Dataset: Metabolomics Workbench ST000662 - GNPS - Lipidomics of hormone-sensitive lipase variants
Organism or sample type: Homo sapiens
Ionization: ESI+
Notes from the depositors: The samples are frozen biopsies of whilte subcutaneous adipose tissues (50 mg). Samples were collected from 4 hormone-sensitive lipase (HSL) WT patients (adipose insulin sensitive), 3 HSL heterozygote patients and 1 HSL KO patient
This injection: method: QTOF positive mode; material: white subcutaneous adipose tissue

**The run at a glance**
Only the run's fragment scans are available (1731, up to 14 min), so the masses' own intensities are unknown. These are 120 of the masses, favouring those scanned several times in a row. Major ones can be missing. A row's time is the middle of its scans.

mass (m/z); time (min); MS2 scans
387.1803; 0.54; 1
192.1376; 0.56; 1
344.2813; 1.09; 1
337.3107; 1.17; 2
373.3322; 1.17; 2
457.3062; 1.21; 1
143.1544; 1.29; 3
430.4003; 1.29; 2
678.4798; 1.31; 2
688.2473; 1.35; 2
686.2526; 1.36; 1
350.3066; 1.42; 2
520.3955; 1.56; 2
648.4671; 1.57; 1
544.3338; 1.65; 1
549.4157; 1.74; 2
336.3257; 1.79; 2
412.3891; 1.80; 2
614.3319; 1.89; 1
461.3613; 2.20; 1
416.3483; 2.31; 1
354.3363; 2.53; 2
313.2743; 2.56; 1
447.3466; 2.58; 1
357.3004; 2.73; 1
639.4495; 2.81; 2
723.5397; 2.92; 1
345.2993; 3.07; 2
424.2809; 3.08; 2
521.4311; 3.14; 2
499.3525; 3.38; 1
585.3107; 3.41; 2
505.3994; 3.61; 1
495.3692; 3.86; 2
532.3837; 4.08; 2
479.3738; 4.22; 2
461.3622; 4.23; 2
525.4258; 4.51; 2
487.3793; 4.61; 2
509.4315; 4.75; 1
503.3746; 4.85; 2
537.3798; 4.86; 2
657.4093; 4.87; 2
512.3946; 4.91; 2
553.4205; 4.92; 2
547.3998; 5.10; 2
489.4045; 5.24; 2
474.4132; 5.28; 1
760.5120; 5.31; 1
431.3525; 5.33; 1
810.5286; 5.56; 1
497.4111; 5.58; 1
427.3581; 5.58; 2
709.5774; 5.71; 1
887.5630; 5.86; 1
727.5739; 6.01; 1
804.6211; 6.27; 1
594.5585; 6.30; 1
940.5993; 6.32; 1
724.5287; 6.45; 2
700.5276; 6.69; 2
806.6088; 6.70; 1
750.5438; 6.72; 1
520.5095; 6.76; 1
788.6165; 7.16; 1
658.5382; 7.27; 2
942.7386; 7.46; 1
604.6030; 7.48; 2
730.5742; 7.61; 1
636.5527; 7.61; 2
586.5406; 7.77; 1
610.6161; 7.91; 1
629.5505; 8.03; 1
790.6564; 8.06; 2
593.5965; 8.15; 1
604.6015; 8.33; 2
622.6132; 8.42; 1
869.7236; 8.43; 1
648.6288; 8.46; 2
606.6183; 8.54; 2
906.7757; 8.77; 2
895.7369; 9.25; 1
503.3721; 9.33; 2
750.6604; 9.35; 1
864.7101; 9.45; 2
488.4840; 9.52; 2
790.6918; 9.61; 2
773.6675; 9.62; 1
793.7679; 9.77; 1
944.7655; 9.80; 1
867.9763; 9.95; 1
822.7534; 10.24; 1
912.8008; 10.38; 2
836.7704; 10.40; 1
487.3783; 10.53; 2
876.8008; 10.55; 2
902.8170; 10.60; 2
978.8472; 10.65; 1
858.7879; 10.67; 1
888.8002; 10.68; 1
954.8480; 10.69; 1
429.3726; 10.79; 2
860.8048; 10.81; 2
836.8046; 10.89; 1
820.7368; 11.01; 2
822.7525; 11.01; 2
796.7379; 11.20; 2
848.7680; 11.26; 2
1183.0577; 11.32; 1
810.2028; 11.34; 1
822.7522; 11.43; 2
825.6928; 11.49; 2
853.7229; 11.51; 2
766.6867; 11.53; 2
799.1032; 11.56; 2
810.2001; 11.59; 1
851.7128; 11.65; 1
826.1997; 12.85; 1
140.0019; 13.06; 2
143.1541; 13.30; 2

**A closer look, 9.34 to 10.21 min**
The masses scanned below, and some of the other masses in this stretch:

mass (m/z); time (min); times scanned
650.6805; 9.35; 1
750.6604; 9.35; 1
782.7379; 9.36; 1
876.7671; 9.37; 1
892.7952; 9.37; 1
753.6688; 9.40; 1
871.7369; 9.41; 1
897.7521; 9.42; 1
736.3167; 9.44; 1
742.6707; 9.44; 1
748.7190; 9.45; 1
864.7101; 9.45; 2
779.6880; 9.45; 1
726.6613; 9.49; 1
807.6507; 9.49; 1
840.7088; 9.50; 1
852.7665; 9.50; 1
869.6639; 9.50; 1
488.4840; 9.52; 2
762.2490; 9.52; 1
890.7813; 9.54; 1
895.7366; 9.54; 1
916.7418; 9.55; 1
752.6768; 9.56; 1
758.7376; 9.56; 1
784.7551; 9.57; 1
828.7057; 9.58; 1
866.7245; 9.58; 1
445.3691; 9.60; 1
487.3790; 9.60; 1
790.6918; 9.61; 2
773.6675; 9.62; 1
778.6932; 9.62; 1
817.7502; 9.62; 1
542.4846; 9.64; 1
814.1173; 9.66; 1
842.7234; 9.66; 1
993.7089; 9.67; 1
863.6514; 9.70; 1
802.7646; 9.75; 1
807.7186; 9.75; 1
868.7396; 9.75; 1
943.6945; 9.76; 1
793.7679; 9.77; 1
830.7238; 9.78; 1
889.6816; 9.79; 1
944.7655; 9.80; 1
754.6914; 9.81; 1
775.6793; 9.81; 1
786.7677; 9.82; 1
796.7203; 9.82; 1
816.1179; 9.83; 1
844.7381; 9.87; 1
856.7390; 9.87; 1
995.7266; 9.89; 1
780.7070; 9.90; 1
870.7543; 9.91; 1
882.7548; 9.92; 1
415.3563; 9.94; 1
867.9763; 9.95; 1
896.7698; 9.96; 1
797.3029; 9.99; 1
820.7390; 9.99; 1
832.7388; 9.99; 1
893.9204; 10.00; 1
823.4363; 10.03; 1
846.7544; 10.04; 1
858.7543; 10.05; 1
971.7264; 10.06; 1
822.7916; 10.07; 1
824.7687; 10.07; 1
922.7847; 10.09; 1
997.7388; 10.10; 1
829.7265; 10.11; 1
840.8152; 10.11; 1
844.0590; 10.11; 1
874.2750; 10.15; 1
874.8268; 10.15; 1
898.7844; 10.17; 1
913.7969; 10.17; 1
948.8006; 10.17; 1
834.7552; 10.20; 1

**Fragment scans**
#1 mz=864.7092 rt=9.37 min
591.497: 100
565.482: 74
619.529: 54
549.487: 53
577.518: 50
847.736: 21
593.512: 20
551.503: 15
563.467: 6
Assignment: Best ion formula, uncertain: C55H94NO6+.
Peaks: 549.487: C35H65O4+; 551.503: C35H67O4+; 563.467: C35H63O5+; 565.482: C35H65O5+; 577.518: C37H69O4+; 591.497: C37H67O5+; 593.512: C37H69O5+; 619.529: C39H71O5+

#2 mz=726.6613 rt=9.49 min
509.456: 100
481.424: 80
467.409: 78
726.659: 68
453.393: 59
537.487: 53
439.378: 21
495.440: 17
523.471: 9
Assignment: Lipid: TG 41:0 (C44H84O6, [M+NH4]+).
Peaks: 439.378: C27H51O4+; 453.393: C28H53O4+; 467.409: C29H55O4+; 481.424: C30H57O4+; 495.440: C31H59O4+; 509.456: C32H61O4+; 523.471: C33H63O4+; 537.487: C34H65O4+; 726.659: C44H88NO6+ precursor

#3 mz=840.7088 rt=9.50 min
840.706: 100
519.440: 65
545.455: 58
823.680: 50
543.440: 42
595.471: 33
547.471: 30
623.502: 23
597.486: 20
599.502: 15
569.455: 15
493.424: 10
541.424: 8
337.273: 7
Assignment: [M+NH4]+ of TG 50:6, C53H90O6 (rule-based lipid annotation).
Peaks: 337.273: C21H37O3+; 493.424: C31H57O4+; 519.440: C33H59O4+; 541.424: C35H57O4+; 543.440: C35H59O4+; 545.455: C35H61O4+; 547.471: C35H63O4+; 569.455: C37H61O4+; 595.471: C39H63O4+; 597.486: C39H65O4+; 599.502: C39H67O4+; 623.502: C41H67O4+; 823.680: C53H91O6+ (NH3 lost); 840.706: C53H94NO6+ precursor

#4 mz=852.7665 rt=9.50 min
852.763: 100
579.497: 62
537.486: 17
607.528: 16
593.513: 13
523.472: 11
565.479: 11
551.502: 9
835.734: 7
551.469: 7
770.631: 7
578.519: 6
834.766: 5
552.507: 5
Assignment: Composition C52H102NO7+; not identified further. Estimated probability 0.92. Likely class: Glycerolipids.
Peaks: 523.472: C33H63O4+; 537.486: C34H65O4+; 551.469: C34H63O5+; 551.502: C35H67O4+; 579.497: C36H67O5+; 593.513: C37H69O5+; 607.528: C38H71O5+; 852.763: C52H102NO7+ precursor

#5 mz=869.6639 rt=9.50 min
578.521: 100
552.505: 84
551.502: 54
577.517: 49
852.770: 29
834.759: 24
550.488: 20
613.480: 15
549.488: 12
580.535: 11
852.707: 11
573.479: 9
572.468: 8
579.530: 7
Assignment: Composition C55H90NaO6+; not identified further. This ion alone may not settle the call.

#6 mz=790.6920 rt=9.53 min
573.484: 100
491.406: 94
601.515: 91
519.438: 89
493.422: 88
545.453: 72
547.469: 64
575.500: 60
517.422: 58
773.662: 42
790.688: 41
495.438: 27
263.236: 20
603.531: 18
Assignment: Lipid: TG 46:3 (C49H88O6, [M+NH4]+).
Peaks: 263.236: C18H31O+; 773.662: C49H89O6+ (NH3 lost); 790.688: C49H92NO6+ precursor

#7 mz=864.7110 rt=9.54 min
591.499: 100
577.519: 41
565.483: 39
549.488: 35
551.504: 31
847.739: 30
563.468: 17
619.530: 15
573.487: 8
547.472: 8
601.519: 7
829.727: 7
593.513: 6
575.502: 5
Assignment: Best ion formula, uncertain: C55H94NO6+.
Peaks: 547.472: C35H63O4+; 549.488: C35H65O4+; 551.504: C35H67O4+; 563.468: C35H63O5+; 565.483: C35H65O5+; 573.487: C37H65O4+; 575.502: C37H67O4+; 577.519: C37H69O4+; 591.499: C37H67O5+; 593.513: C37H69O5+; 601.519: C39H69O4+; 619.530: C39H71O5+

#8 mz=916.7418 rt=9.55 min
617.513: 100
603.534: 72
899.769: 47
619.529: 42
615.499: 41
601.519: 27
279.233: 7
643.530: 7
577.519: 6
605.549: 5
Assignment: Best ion formula, uncertain: C59H98NO6+.
Peaks: 279.233: C18H31O2+; 577.519: C37H69O4+; 601.519: C39H69O4+; 603.534: C39H71O4+; 605.549: C39H73O4+; 615.499: C39H67O5+; 617.513: C39H69O5+; 619.529: C39H71O5+; 643.530: C41H71O5+

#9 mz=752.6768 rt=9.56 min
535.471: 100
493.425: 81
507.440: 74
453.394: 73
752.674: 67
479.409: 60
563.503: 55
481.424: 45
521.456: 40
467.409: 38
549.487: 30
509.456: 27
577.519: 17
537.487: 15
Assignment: Level 3: TG 43:1 | C46H86O6 | [M+NH4]+. Only the total of carbons and double bonds is known.
Peaks: 453.394: C28H53O4+; 467.409: C29H55O4+; 479.409: C30H55O4+; 481.424: C30H57O4+; 493.425: C31H57O4+; 507.440: C32H59O4+; 509.456: C32H61O4+; 521.456: C33H61O4+; 535.471: C34H63O4+; 537.487: C34H65O4+; 549.487: C35H65O4+; 563.503: C36H67O4+; 577.519: C37H69O4+; 752.674: C46H90NO6+ precursor

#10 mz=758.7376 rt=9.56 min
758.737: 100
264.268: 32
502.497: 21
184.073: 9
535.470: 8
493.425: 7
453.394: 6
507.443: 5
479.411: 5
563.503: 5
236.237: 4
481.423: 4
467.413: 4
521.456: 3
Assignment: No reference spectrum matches. Candidate ion formulas, none certain: C50H96NO3+ 0.20.

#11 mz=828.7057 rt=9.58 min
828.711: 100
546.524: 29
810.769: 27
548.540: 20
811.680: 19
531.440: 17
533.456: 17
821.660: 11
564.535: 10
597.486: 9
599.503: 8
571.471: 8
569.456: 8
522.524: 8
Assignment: Composition C52H94NO6+; not identified further. Estimated probability 0.97.
Peaks: 522.524: C34H68NO2+; 531.440: C34H59O4+; 533.456: C34H61O4+; 546.524: C36H68NO2+; 548.540: C36H70NO2+; 564.535: C36H70NO3+; 569.456: C37H61O4+; 571.471: C37H63O4+; 597.486: C39H65O4+; 599.503: C39H67O4+; 811.680: C52H91O6+ (NH3 lost); 828.711: C52H94NO6+ precursor

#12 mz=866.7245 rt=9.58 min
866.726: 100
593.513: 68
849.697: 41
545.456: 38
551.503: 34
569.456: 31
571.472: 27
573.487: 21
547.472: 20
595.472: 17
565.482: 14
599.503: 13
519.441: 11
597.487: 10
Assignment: Level 3: TG 52:7 | C55H92O6 | [M+NH4]+.
Peaks: 519.441: C33H59O4+; 545.456: C35H61O4+; 547.472: C35H63O4+; 551.503: C35H67O4+; 565.482: C35H65O5+; 569.456: C37H61O4+; 571.472: C37H63O4+; 573.487: C37H65O4+; 593.513: C37H69O5+; 595.472: C39H63O4+; 597.487: C39H65O4+; 599.503: C39H67O4+; 849.697: C55H93O6+ (NH3 lost); 866.726: C55H96NO6+ precursor

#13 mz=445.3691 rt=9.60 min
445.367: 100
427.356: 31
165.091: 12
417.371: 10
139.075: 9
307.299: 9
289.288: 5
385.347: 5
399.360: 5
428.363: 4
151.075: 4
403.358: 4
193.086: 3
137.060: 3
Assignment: Composition C29H49O3+; not identified further. Estimated probability 0.98.
Peaks: 137.060: C8H9O2+; 139.075: C8H11O2+; 151.075: C9H11O2+; 165.091: C10H13O2+; 193.086: C11H13O3+; 289.288: C21H37+; 307.299: C21H39O+; 385.347: C27H45O+ (C2H4O2 lost); 403.358: C27H47O2+ (C2H2O lost); 417.371: C28H49O2+ (CO lost); 427.356: C29H47O2+ (H2O lost); 445.367: C29H49O3+ precursor

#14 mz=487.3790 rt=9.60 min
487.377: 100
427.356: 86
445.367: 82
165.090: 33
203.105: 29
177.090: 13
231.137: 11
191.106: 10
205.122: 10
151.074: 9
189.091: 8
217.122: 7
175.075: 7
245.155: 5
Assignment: Composition C31H51O4+; not identified further. Estimated probability 1.00.
Peaks: 175.075: C11H11O2+; 177.090: C11H13O2+; 189.091: C12H13O2+; 191.106: C12H15O2+; 205.122: C13H17O2+; 217.122: C14H17O2+; 231.137: C15H19O2+; 245.155: C16H21O2+; 427.356: C29H47O2+ (C2H4O2 lost); 445.367: C29H49O3+ (C2H2O lost); 487.377: C31H51O4+ precursor

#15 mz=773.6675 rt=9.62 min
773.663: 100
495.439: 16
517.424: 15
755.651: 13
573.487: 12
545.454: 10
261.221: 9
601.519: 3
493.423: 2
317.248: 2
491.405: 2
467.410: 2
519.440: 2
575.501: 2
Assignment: Comes out with scan 6, and together they fit one molecule, C49H88O6, as [M+NH4]+ there and [M+H]+ here. The ion is then C49H89O6+.
Peaks: 261.221: C18H29O+; 317.248: C21H33O2+; 467.410: C29H55O4+; 493.423: C31H57O4+; 495.439: C31H59O4+; 517.424: C33H57O4+; 519.440: C33H59O4+; 545.454: C35H61O4+; 573.487: C37H65O4+; 575.501: C37H67O4+; 601.519: C39H69O4+; 755.651: C49H87O5+ (H2O lost); 773.663: C49H89O6+ precursor

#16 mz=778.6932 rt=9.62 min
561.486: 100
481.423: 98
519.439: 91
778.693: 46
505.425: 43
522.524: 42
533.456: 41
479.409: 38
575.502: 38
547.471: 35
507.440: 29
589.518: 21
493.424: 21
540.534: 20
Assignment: Composition C48H92NO6+; not identified further. Estimated probability 1.00.
Peaks: 479.409: C30H55O4+; 481.423: C30H57O4+; 493.424: C31H57O4+; 505.425: C32H57O4+; 507.440: C32H59O4+; 519.439: C33H59O4+; 522.524: C34H68NO2+; 533.456: C34H61O4+; 540.534: C34H70NO3+; 547.471: C35H63O4+; 561.486: C36H65O4+; 575.502: C37H67O4+; 589.518: C38H69O4+; 778.693: C48H92NO6+ precursor

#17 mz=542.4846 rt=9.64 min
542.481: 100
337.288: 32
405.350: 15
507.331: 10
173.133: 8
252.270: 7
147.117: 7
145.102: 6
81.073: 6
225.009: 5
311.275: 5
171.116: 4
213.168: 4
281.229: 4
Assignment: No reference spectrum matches. No confident formula. Low-mass fragments fit 173.133 C13H17+, 171.116 C13H15+, 147.117 C11H15+, 145.102 C11H13+.

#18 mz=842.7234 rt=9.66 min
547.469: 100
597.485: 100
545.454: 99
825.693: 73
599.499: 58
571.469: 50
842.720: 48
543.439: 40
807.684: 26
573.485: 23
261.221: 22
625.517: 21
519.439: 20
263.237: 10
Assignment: [M+NH4]+ of TG 50:5, C53H92O6 (rule-based lipid annotation).
Peaks: 261.221: C18H29O+; 263.237: C18H31O+; 519.439: C33H59O4+; 543.439: C35H59O4+; 571.469: C37H63O4+; 573.485: C37H65O4+; 625.517: C41H69O4+; 807.684: C53H91O5+ (H2O + NH3 lost); 825.693: C53H93O6+ (NH3 lost); 842.720: C53H96NO6+ precursor

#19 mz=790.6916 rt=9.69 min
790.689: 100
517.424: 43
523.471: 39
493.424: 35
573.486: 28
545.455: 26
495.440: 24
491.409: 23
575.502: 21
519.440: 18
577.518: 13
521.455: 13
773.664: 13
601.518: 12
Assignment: [M+NH4]+ of TG 46:3, C49H88O6 (rule-based lipid annotation).
Peaks: 491.409: C31H55O4+; 493.424: C31H57O4+; 495.440: C31H59O4+; 517.424: C33H57O4+; 519.440: C33H59O4+; 521.455: C33H61O4+; 523.471: C33H63O4+; 545.455: C35H61O4+; 573.486: C37H65O4+; 575.502: C37H67O4+; 577.518: C37H69O4+; 601.518: C39H69O4+; 773.664: C49H89O6+ (NH3 lost); 790.689: C49H92NO6+ precursor

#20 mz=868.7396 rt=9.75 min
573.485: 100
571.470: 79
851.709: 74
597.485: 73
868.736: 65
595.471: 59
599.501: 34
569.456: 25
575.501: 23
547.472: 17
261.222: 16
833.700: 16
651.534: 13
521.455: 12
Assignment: [M+NH4]+ of TG 52:6, C55H94O6 (rule-based lipid annotation).
Peaks: 261.222: C18H29O+; 521.455: C33H61O4+; 547.472: C35H63O4+; 569.456: C37H61O4+; 571.470: C37H63O4+; 573.485: C37H65O4+; 575.501: C37H67O4+; 595.471: C39H63O4+; 597.485: C39H65O4+; 599.501: C39H67O4+; 651.534: C43H71O4+; 833.700: C55H93O5+ (H2O + NH3 lost); 851.709: C55H95O6+ (NH3 lost); 868.736: C55H98NO6+ precursor

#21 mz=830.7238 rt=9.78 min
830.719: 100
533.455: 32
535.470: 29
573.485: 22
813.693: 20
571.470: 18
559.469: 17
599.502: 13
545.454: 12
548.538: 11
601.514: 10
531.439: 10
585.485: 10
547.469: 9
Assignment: Composition C52H96NO6+; not identified further. Estimated probability 0.99. Likely class: Glycerolipids.
Peaks: 531.439: C34H59O4+; 533.455: C34H61O4+; 535.470: C34H63O4+; 545.454: C35H61O4+; 548.538: C36H70NO2+; 571.470: C37H63O4+; 585.485: C38H65O4+; 599.502: C39H67O4+; 813.693: C52H93O6+ (NH3 lost); 830.719: C52H96NO6+ precursor

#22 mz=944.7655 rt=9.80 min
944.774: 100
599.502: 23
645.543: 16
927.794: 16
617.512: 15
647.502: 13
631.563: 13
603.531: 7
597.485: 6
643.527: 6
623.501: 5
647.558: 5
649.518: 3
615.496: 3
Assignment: triacylglycerol; TG 58:10; C61H98O6; [M+NH4]+.
Peaks: 597.485: C39H65O4+; 599.502: C39H67O4+; 615.496: C39H67O5+; 617.512: C39H69O5+; 623.501: C41H67O4+; 631.563: C41H75O4+; 643.527: C41H71O5+; 645.543: C41H73O5+; 647.502: C43H67O4+; 647.558: C41H75O5+; 649.518: C43H69O4+; 944.774: C61H102NO6+ precursor

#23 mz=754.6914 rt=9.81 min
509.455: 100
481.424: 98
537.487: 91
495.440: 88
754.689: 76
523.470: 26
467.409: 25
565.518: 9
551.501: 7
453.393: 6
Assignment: [M+NH4]+ of TG 43:0, C46H88O6 (rule-based lipid annotation).
Peaks: 453.393: C28H53O4+; 467.409: C29H55O4+; 481.424: C30H57O4+; 495.440: C31H59O4+; 509.455: C32H61O4+; 523.470: C33H63O4+; 537.487: C34H65O4+; 551.501: C35H67O4+; 565.518: C36H69O4+; 754.689: C46H92NO6+ precursor

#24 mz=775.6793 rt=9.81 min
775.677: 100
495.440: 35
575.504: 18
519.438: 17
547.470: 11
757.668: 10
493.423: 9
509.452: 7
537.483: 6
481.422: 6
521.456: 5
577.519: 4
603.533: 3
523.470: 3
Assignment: Ion C49H91O6+, likely [M+H]+ of C49H90O6; structure open. Estimated probability 0.97. Likely class: Glycerolipids.
Peaks: 493.423: C31H57O4+; 495.440: C31H59O4+; 521.456: C33H61O4+; 523.470: C33H63O4+; 547.470: C35H63O4+; 575.504: C37H67O4+; 577.519: C37H69O4+; 603.533: C39H71O4+; 757.668: C49H89O5+ (H2O lost); 775.677: C49H91O6+ precursor

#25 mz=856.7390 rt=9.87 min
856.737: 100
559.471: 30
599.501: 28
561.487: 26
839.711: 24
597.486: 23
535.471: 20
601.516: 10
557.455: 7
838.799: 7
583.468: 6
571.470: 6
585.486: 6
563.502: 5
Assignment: [M+NH4]+ of TG 51:5, C54H94O6 (rule-based lipid annotation).
Peaks: 535.471: C34H63O4+; 557.455: C36H61O4+; 559.471: C36H63O4+; 561.487: C36H65O4+; 563.502: C36H67O4+; 571.470: C37H63O4+; 585.486: C38H65O4+; 597.486: C39H65O4+; 599.501: C39H67O4+; 839.711: C54H95O6+ (NH3 lost); 856.737: C54H98NO6+ precursor

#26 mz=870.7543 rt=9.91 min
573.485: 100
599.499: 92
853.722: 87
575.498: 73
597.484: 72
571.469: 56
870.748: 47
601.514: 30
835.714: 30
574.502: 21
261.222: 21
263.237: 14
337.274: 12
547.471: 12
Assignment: Formula only (level 4): ion C55H100NO6+; adduct uncertain.
Peaks: 261.222: C18H29O+; 263.237: C18H31O+; 337.274: C21H37O3+; 547.471: C35H63O4+; 574.502: C33H68NO6+; 835.714: C55H95O5+ (H2O + NH3 lost); 870.748: C55H100NO6+ precursor

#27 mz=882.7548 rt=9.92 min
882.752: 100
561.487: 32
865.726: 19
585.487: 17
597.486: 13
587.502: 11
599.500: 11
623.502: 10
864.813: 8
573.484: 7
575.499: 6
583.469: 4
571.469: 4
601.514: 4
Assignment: Lipid: TG 53:6 (C56H96O6, [M+NH4]+).
Peaks: 561.487: C36H65O4+; 571.469: C37H63O4+; 583.469: C38H63O4+; 585.487: C38H65O4+; 587.502: C38H67O4+; 597.486: C39H65O4+; 623.502: C41H67O4+; 865.726: C56H97O6+ (NH3 lost); 882.752: C56H100NO6+ precursor

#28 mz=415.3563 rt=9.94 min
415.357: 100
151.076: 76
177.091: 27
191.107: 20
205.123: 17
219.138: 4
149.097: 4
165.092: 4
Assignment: Composition C28H47O2+; not identified further. Estimated probability 0.99.
Peaks: 149.097: C10H13O+; 151.076: C9H11O2+; 177.091: C11H13O2+; 191.107: C12H15O2+; 205.123: C13H17O2+; 219.138: C14H19O2+; 415.357: C28H47O2+ precursor

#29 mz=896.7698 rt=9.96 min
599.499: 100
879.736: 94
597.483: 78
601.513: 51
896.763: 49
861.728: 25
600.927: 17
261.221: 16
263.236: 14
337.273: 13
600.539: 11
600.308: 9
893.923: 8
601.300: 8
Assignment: Level 4: C57H102NO6+.
Peaks: 261.221: C18H29O+; 263.236: C18H31O+; 337.273: C21H37O3+; 600.539: C39H70NO3+; 896.763: C57H102NO6+ precursor

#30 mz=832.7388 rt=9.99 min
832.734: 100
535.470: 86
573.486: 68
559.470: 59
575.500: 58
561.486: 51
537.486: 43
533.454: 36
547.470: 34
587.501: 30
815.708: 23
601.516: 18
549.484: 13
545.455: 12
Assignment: triacylglycerol; TG 49:3; C52H94O6; [M+NH4]+. Sum composition; the individual chains are not resolved.
Peaks: 533.454: C34H61O4+; 535.470: C34H63O4+; 537.486: C34H65O4+; 545.455: C35H61O4+; 547.470: C35H63O4+; 559.470: C36H63O4+; 561.486: C36H65O4+; 573.486: C37H65O4+; 587.501: C38H67O4+; 601.516: C39H69O4+; 815.708: C52H95O6+ (NH3 lost); 832.734: C52H98NO6+ precursor

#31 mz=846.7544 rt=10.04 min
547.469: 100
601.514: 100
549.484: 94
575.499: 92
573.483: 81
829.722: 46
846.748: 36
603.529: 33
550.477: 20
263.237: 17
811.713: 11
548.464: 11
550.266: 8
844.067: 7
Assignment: Level 3: TG 50:3 | C53H96O6 | [M+NH4]+. Sum composition; the individual chains are not resolved.
Peaks: 263.237: C18H31O+; 846.748: C53H100NO6+ precursor

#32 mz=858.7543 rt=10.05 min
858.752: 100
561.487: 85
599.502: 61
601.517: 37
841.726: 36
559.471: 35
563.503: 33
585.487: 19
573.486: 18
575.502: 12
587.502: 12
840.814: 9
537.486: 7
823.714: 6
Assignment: [M+NH4]+ of TG 51:4, C54H96O6 (rule-based lipid annotation).
Peaks: 537.486: C34H65O4+; 559.471: C36H63O4+; 561.487: C36H65O4+; 563.503: C36H67O4+; 573.486: C37H65O4+; 575.502: C37H67O4+; 585.487: C38H65O4+; 587.502: C38H67O4+; 599.502: C39H67O4+; 601.517: C39H69O4+; 823.714: C54H95O5+ (H2O + NH3 lost); 841.726: C54H97O6+ (NH3 lost); 858.752: C54H100NO6+ precursor

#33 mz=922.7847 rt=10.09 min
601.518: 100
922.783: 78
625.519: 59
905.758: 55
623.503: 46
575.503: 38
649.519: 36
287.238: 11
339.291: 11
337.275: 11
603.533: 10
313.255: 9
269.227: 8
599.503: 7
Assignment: [M+NH4]+ of TG 56:7, C59H100O6 (rule-based lipid annotation).
Peaks: 269.227: C20H29+; 287.238: C20H31O+; 337.275: C21H37O3+; 339.291: C21H39O3+; 575.503: C37H67O4+; 599.503: C39H67O4+; 601.518: C39H69O4+; 603.533: C39H71O4+; 623.503: C41H67O4+; 625.519: C41H69O4+; 649.519: C43H69O4+; 905.758: C59H101O6+ (NH3 lost); 922.783: C59H104NO6+ precursor

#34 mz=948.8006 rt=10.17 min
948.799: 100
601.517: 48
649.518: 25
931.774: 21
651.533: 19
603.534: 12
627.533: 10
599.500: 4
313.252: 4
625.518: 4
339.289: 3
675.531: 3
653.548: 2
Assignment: Lipid: TG 58:8 (C61H102O6, [M+NH4]+).
Peaks: 313.252: C22H33O+; 339.289: C21H39O3+; 599.500: C39H67O4+; 601.517: C39H69O4+; 603.534: C39H71O4+; 625.518: C41H69O4+; 627.533: C41H71O4+; 649.518: C43H69O4+; 651.533: C43H71O4+; 653.548: C43H73O4+; 931.774: C61H103O6+ (NH3 lost); 948.799: C61H106NO6+ precursor

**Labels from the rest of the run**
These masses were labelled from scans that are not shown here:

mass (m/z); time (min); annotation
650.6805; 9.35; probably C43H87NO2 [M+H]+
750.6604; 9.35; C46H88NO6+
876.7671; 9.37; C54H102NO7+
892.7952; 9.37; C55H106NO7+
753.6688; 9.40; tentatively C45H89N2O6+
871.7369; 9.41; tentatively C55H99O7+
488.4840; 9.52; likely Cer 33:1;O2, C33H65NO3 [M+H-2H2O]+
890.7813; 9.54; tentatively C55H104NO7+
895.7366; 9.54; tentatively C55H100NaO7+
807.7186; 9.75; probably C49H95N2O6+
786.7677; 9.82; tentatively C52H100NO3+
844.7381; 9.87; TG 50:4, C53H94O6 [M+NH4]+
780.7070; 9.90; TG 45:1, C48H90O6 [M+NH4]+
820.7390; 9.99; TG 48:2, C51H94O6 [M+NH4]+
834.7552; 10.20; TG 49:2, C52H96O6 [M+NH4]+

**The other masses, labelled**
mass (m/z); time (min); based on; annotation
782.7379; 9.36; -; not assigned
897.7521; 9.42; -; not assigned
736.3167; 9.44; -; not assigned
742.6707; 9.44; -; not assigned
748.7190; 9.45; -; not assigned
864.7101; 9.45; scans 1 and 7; tentatively C55H94NO6+
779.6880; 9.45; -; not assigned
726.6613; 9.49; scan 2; TG 41:0, C44H84O6 [M+NH4]+
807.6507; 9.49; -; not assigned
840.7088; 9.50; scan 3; TG 50:6, C53H90O6 [M+NH4]+
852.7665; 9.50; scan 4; C52H102NO7+
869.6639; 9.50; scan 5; probably C55H90NaO6+
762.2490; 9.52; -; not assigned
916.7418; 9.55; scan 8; tentatively C59H98NO6+
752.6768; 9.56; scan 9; TG 43:1, C46H86O6 [M+NH4]+
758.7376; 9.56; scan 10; not assigned
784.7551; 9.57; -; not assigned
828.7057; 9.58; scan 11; C52H94NO6+
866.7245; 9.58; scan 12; TG 52:7, C55H92O6 [M+NH4]+
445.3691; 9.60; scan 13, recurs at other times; C29H49O3+ (perhaps background, or a peak's tail)
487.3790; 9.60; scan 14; C31H51O4+
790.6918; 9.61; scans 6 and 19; TG 46:3, C49H88O6 [M+NH4]+
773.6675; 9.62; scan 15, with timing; probably [M+H]+ of the molecule that gives 790.6918 (TG 46:3)
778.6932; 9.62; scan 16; C48H92NO6+
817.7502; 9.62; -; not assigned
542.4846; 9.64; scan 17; not assigned
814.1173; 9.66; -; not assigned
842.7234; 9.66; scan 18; TG 50:5, C53H92O6 [M+NH4]+
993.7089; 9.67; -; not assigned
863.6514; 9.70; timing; probably [M+K]+ of the molecule that gives 842.7234 (TG 50:5)
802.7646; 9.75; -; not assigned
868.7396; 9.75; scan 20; TG 52:6, C55H94O6 [M+NH4]+
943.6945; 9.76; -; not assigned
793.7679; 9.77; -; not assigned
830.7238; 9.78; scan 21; C52H96NO6+
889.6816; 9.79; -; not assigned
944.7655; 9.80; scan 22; TG 58:10, C61H98O6 [M+NH4]+
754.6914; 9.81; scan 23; TG 43:0, C46H88O6 [M+NH4]+
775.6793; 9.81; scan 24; probably C49H90O6 [M+H]+
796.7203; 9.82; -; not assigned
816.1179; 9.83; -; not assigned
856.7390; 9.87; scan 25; TG 51:5, C54H94O6 [M+NH4]+
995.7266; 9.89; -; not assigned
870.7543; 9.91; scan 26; C55H100NO6+
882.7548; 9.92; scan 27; TG 53:6, C56H96O6 [M+NH4]+
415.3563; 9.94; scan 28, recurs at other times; C28H47O2+ (perhaps background, or a peak's tail)
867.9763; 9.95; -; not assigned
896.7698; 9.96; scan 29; C57H102NO6+
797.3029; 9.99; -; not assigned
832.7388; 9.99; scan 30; TG 49:3, C52H94O6 [M+NH4]+
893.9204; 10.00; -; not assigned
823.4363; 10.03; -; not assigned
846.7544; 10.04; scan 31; TG 50:3, C53H96O6 [M+NH4]+
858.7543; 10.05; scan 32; TG 51:4, C54H96O6 [M+NH4]+
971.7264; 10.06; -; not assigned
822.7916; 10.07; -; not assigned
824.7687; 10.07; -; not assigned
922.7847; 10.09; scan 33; TG 56:7, C59H100O6 [M+NH4]+
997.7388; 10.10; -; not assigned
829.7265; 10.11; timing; probably [M+H]+ of the molecule that gives 846.7544 (TG 50:3)
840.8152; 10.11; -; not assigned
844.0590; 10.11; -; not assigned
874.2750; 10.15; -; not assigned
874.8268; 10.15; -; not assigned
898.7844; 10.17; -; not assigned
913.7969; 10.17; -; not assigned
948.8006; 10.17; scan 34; TG 58:8, C61H102O6 [M+NH4]+

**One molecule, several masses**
- At 9.61 min, 2 masses probably come from one molecule, TG 46:3 (C49H88O6): 790.6918 [M+NH4]+ and 773.6675 [M+H]+.
- At 9.66 min, 2 masses probably come from one molecule, TG 50:5 (C53H92O6): 842.7234 [M+NH4]+ and 863.6514 [M+K]+.
- At 10.04 min, 2 masses probably come from one molecule, TG 50:3 (C53H96O6): 846.7544 [M+NH4]+ and 829.7265 [M+H]+.